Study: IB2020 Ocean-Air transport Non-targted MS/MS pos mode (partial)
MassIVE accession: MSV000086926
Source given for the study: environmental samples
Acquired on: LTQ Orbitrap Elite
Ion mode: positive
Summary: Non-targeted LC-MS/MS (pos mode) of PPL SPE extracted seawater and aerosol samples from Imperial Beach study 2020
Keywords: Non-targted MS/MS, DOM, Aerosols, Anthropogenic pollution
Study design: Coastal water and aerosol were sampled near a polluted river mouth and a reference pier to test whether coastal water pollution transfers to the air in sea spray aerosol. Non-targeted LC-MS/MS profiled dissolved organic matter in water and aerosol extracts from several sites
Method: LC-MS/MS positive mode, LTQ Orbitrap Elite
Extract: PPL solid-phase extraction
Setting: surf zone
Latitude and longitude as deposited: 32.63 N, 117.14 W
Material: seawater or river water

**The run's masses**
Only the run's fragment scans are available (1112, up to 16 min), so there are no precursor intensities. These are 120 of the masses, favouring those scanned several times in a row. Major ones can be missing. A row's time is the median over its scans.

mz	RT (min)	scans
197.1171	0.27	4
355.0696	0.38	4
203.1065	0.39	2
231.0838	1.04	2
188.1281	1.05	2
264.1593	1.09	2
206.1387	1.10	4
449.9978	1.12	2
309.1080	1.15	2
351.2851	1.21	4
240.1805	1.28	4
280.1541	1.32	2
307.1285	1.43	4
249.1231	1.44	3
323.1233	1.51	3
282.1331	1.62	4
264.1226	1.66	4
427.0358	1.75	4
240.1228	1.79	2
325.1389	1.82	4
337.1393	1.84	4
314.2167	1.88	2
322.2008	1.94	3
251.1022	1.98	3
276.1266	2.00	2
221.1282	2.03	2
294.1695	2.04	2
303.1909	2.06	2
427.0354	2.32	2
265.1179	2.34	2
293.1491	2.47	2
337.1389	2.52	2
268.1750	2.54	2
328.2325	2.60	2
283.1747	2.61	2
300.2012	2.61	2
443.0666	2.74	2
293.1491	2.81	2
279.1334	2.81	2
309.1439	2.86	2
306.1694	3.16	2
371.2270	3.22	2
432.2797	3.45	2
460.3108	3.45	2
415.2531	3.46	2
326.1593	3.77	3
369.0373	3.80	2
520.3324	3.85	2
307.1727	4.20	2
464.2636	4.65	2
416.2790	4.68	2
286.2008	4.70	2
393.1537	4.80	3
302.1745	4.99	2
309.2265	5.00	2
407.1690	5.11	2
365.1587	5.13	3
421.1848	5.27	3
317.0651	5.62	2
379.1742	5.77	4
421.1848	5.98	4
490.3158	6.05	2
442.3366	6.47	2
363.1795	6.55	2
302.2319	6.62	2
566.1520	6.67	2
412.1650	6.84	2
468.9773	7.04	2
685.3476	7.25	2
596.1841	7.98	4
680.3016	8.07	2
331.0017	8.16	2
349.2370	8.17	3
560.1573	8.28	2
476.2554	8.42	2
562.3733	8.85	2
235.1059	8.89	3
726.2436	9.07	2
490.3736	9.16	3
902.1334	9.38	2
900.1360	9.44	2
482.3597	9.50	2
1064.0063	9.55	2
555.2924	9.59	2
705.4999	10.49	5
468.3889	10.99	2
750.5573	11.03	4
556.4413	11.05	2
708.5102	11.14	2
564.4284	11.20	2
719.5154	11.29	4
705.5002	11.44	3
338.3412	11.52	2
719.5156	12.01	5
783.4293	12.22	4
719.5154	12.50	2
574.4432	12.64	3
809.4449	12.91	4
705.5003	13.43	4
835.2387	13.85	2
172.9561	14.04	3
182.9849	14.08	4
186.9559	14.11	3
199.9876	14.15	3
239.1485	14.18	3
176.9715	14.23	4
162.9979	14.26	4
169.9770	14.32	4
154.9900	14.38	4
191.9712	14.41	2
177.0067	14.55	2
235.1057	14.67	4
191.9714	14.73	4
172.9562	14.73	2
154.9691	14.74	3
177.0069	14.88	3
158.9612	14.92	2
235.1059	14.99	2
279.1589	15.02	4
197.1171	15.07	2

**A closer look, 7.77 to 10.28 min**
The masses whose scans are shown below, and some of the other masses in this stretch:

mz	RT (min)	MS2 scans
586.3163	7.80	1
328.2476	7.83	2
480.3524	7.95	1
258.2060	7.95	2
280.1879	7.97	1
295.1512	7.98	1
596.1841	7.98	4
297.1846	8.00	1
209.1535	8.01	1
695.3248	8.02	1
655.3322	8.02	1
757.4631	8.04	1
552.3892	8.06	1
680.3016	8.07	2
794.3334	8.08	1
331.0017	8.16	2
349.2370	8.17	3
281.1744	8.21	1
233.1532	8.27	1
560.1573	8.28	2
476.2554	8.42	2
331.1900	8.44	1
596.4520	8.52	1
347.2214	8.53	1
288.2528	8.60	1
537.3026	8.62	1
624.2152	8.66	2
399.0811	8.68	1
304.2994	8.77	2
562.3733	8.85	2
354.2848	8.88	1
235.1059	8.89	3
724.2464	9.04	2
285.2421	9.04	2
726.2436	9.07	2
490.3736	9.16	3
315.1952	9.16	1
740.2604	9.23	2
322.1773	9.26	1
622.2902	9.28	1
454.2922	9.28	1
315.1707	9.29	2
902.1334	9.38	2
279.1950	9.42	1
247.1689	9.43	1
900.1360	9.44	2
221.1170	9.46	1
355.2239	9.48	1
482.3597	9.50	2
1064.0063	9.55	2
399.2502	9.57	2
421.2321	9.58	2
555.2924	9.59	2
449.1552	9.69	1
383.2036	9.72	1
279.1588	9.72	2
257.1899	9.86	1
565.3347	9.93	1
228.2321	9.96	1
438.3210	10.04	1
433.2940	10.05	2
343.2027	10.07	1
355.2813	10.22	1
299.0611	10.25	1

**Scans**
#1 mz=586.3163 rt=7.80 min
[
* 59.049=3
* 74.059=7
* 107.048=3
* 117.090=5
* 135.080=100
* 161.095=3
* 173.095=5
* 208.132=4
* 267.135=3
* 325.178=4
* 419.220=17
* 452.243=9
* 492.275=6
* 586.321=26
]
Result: Fragments: 419.220 C27H31O4+, 325.178 C21H25O3+, 173.095 C12H13O+, 135.080 C9H11O+, 117.090 C6H13O2+, 74.059 C3H8NO+. Ion formula probably C36H44NO6+. Likely class: Benzene and substituted derivatives.

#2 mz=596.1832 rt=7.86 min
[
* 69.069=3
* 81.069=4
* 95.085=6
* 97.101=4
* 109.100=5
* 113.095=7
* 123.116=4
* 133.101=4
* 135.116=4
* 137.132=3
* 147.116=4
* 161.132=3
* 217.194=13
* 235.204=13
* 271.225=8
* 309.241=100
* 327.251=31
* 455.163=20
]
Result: Mass differences fit C2H8NO4P to 455.163. Small ions: 113.095 C7H13O+, 109.100 C8H13+, 95.085 C7H11+.

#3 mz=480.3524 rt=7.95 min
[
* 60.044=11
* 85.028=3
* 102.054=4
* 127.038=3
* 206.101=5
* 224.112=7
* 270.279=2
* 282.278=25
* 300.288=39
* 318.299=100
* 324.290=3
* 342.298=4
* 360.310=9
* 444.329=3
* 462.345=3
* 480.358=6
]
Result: Fragments: 318.299 C18H40NO3+, 300.288 C18H38NO2+, 282.278 C18H36NO+, 60.044 C2H6NO+. Ion formula C24H50NO8+; adduct and structure open.

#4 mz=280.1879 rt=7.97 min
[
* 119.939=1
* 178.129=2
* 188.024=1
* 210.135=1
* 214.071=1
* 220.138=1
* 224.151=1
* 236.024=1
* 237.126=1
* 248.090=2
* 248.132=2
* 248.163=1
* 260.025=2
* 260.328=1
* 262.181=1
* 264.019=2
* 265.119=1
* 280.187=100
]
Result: Ion formula probably C14H27NNaO3+. This ion alone may not settle the call.

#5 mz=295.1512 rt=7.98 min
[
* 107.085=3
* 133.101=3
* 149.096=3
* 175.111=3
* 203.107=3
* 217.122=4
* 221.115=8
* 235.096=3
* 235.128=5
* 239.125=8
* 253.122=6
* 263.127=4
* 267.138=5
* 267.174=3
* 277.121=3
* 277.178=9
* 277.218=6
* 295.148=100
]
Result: Ion formula probably C14H24NaO5+. The call may need more than this one scan.

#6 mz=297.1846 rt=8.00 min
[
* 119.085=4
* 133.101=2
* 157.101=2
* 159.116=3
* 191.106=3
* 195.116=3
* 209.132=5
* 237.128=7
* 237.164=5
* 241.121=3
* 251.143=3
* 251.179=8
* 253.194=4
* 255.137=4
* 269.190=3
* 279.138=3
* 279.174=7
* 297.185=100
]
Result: Mass differences fit C3H6 to 255.137, CO2 to 253.194, CH2O2 to 251.179, C2H4O2 to 237.164. Assigned ions: 253.194 C19H25+, 251.179 C19H23+, 209.132 C16H17+. Ion formula C20H25O2+; adduct and structure open.

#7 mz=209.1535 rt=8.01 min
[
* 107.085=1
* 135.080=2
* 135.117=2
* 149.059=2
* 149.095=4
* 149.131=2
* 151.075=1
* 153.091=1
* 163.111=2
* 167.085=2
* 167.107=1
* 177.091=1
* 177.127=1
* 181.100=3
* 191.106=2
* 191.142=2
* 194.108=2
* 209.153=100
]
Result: Mass differences fit H2O to 191.142, C3H6 to 167.107, C2H6O to 163.111, C4H8 to 153.091. Fragments: 191.142 C13H19O+, 163.111 C11H15O+, 149.131 C11H17+, 149.095 C10H13O+, 135.117 C10H15+, 135.080 C9H11O+. Likely formula C13H20O2 ([M+H]+, ion C13H21O2+).

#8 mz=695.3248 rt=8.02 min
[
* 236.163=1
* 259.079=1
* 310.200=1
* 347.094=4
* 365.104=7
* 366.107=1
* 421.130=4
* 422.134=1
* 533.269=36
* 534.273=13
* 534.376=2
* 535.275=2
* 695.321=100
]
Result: Mass differences fit C6H10O5 to 533.269. Fragment formulas: 533.269 C27H42NaO9+, 421.130 C15H26NaO12+, 365.104 C12H22NaO11+, 347.094 C12H20NaO10+. Ion formula probably C33H52NaO14+.

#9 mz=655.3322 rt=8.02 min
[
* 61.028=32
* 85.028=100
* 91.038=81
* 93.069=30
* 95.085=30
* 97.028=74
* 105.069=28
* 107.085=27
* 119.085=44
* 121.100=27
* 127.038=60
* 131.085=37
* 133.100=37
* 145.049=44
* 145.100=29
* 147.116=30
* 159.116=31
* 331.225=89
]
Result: Mass differences fit C12H20O10 to 331.225. Fragments: 331.225 C21H31O3+, 145.049 C6H9O4+, 127.038 C6H7O3+, 97.028 C5H5O2+, 91.038 C3H7O3+, 85.028 C4H5O2+. Ion formula probably C33H51O13+.

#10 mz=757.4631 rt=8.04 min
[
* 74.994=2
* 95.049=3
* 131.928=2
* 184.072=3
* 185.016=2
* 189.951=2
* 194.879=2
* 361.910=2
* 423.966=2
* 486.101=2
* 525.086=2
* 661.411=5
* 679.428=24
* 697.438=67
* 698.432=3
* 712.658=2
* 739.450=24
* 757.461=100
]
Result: Mass differences fit H2O to 739.450, C2H4O2 to 697.438. Peaks explained: 739.450 C42H63N2O9+, 697.438 C40H61N2O8+, 679.428 C40H59N2O7+, 95.049 C6H7O+. Likely formula C42H64N2O10 ([M+H]+, ion C42H65N2O10+).
Chance of each structure for C42H64N2O10 [M+H]+:
CNCCNCC1(O)C2OC(=O)C=C2C2C(CC3(O)C2(C)CCC2C3(O)CC3CC(C(C)C4CCCC4)CCC4C(O)CCC2(C=O)C34OC(C)=O)C1O (in silico), p=5%
CNCCNCC1(O)C2OC(=O)C=C2C2C(CC3(OC(C)=O)C2(C)CCC2C3(O)CC3CC(C(C)C4CCCC4)CCC4C(O)CCC2(C=O)C34O)C1O (in silico), p=3%
CNCCNCC1(O)C2OC(=O)C=C2C2C(CC3(O)C2(C)CCC2C3(O)CC3CC(C(C)C4CCCC4)CCC4C(OC(C)=O)CCC2(C=O)C34O)C1O (in silico), p=3%
other, p=89%

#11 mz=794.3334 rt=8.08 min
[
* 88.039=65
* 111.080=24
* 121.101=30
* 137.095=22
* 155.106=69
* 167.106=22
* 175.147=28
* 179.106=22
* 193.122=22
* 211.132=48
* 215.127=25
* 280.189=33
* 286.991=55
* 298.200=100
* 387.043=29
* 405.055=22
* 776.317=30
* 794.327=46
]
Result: Small ions: 155.106 C9H15O2+, 137.095 C9H13O+, 121.101 C9H13+, 111.080 C7H11O+, 88.039 C3H6NO2+.

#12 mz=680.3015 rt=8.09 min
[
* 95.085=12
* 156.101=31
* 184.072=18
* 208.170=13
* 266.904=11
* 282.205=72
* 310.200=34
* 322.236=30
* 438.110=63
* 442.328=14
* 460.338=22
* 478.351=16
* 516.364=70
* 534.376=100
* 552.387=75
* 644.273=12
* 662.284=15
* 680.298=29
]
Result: Small ions: 156.101 C8H14NO2+, 95.085 C7H11+.

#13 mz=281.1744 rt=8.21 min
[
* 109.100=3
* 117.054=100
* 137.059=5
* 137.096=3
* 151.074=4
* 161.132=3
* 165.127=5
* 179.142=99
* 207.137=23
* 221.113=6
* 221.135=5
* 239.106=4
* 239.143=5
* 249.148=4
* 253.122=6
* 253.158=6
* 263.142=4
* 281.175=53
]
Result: Assigned product ions: 207.137 C13H19O2+, 179.142 C12H19O+, 165.127 C11H17O+, 117.054 C5H9O3+. Ion formula C16H25O4+; adduct and structure open.

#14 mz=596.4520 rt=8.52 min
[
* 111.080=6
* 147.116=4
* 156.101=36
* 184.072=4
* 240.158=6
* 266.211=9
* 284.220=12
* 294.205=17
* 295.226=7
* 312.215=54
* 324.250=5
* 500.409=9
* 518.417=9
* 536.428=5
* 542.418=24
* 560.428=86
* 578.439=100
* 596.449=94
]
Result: Fragments: 578.439 C34H60NO6+, 560.428 C34H58NO5+. Ion formula C34H62NO7+; adduct and structure open.

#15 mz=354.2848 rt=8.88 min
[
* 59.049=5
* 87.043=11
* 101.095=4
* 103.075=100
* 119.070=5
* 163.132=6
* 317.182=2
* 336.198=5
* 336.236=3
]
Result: Assigned product ions: 163.132 C8H19O3+, 119.070 C5H11O3+, 103.075 C5H11O2+, 87.043 C4H7O2+, 59.049 C3H7O+. Likely formula C17H36O6 ([M+NH4]+, ion C17H40NO6+). Likely class: Organooxygen compounds.
Chance of each structure for C17H36O6 [M+NH4]+:
CCCCOCCOCCOCOCCOCCOCCCC, p=42%
other, p=58%

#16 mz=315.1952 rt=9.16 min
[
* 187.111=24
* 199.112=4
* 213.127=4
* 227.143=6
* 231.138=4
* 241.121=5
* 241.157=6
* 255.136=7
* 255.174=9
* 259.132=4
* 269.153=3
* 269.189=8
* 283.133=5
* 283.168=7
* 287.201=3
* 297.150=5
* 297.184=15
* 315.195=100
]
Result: Fragment formulas: 297.184 C20H25O2+, 283.168 C19H23O2+, 269.189 C19H25O+, 255.174 C18H23O+, 255.136 C17H19O2+, 187.111 C13H15O+. Ion formula C20H27O3+; adduct and structure open.

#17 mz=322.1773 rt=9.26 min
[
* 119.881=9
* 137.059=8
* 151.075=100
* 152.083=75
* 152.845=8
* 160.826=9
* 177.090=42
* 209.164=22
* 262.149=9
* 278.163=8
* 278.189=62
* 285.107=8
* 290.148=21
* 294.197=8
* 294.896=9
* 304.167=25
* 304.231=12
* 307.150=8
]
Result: Small ions: 151.075 C9H11O2+, 137.059 C8H9O2+.

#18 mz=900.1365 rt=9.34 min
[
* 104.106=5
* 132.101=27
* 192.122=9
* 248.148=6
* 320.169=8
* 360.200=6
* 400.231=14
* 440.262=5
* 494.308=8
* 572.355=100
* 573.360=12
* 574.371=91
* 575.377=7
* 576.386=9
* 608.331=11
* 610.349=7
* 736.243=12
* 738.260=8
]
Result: Small ions: 132.101 C6H14NO2+, 104.106 C5H14NO+.

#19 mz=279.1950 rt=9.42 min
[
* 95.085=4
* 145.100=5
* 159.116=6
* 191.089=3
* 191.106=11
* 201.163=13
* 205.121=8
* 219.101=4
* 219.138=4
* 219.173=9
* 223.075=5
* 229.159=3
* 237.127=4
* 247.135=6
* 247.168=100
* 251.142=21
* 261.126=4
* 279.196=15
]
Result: Fragment formulas: 247.168 C16H23O2+, 219.173 C15H23O+, 201.163 C15H21+, 191.106 C12H15O2+. Ion formula C17H27O3+; adduct and structure open.

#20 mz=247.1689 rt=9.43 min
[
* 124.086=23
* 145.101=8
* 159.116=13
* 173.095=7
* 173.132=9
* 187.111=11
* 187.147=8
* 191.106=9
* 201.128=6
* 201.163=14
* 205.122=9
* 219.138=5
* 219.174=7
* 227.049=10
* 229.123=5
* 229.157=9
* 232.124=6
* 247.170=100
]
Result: The ion at 124.086 would be the monomer if this is a proton-bound dimer. Mass differences fit H2O to 229.157, C3H6 to 205.122, CH2O2 to 201.163, C4H8 to 191.106. Small ions: 173.132 C13H17+, 159.116 C12H15+, 145.101 C11H13+.

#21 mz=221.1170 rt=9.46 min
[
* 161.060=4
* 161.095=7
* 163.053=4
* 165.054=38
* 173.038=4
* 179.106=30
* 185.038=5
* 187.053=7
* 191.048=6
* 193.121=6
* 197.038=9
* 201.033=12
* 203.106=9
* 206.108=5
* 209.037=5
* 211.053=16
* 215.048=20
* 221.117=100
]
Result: Mass differences fit H2O to 203.106, C2H2O to 179.106, C4H8 to 165.054, C2H4O2 to 161.095. Fragment formulas: 203.106 C13H15O2+, 193.121 C12H17O2+, 179.106 C11H15O2+, 165.054 C9H9O3+, 161.095 C11H13O+, 161.060 C10H9O2+. Ion formula C13H17O3+; adduct and structure open.

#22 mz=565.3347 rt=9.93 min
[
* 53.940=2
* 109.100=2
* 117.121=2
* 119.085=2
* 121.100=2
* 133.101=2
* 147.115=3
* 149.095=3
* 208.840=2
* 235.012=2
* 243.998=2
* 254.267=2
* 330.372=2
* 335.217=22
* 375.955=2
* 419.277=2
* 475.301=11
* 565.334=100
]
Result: Likely formula C29H50O9 ([M+Na]+, ion C29H50NaO9+). A better scan would help confirm this.

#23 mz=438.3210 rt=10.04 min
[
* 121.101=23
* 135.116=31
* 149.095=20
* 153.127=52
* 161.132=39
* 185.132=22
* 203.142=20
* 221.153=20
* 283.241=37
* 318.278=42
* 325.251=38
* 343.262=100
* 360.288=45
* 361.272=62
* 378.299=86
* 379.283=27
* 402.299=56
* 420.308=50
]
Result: Assigned product ions: 420.308 C25H42NO4+, 402.299 C25H40NO3+, 378.299 C23H40NO3+, 361.272 C23H37O3+, 343.262 C23H35O2+, 153.127 C10H17O+. Ion formula C25H44NO5+; adduct and structure open.

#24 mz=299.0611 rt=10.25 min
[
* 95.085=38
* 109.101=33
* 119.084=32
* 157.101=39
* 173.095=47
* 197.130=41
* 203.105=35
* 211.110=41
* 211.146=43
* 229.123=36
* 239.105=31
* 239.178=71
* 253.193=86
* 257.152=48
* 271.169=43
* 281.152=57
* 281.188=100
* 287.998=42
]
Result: Small ions: 95.085 C7H11+.

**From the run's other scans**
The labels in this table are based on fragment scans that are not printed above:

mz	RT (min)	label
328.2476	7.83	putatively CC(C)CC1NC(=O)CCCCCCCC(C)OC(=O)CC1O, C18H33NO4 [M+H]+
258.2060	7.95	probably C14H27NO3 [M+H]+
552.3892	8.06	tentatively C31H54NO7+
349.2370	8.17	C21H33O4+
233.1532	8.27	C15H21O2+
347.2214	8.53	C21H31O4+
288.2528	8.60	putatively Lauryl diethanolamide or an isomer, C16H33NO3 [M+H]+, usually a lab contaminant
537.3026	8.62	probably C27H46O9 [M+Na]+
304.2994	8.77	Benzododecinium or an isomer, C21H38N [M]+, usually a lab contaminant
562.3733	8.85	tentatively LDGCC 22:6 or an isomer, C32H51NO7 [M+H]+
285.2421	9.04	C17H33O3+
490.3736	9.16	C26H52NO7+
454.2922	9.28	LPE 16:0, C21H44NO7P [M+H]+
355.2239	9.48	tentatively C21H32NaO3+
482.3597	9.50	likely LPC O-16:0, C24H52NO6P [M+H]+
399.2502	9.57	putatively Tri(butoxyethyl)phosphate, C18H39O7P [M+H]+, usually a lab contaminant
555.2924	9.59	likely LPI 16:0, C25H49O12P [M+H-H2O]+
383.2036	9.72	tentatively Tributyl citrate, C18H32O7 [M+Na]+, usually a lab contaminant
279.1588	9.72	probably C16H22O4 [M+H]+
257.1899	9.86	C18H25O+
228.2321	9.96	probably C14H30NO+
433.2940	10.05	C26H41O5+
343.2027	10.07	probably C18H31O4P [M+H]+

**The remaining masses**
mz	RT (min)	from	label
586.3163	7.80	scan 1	tentatively C36H44NO6+
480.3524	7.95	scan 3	C24H50NO8+
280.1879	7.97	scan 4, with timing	probably [M+Na]+ of the molecule that gives 258.2060 (C14H27NO3)
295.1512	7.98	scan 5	tentatively C14H24NaO5+
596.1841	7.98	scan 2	unassigned
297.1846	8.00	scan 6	probably C20H25O2+
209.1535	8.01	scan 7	probably C13H20O2 [M+H]+
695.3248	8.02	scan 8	tentatively C33H52NaO14+
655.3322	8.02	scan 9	tentatively C33H51O13+
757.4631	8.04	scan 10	probably C42H64N2O10 [M+H]+
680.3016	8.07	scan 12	unassigned
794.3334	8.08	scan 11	unassigned
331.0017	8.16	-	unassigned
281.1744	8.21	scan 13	C16H25O4+
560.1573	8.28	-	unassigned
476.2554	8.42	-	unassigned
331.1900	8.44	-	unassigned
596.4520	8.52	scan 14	C34H62NO7+
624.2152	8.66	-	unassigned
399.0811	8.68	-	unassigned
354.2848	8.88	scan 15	probably C17H36O6 [M+NH4]+
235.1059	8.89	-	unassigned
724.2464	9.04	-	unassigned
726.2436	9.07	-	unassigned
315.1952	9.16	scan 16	C20H27O3+
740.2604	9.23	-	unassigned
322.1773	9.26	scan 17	unassigned
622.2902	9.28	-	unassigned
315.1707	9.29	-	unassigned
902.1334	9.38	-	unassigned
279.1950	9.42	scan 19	C17H27O3+
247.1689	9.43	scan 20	unassigned
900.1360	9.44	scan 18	unassigned
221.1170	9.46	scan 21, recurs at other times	probably C13H17O3+ (perhaps background, or a peak's tail)
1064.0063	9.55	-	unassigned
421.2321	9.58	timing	probably [M+Na]+ of the molecule that gives 399.2502 (putatively Tri(butoxyethyl)phosphate), usually a lab contaminant
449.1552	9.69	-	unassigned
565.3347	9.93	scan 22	probably C29H50O9 [M+Na]+
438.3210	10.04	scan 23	C25H44NO5+
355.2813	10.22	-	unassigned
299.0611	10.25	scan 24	unassigned

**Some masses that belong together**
- At 7.95 min, 2 masses probably come from one molecule, C14H27NO3: 258.2060 [M+H]+ and 280.1879 [M+Na]+.
- At 9.57 min, 2 masses probably come from one molecule, putatively Tri(butoxyethyl)phosphate (C18H39O7P), usually a lab contaminant: 399.2502 [M+H]+ and 421.2321 [M+Na]+.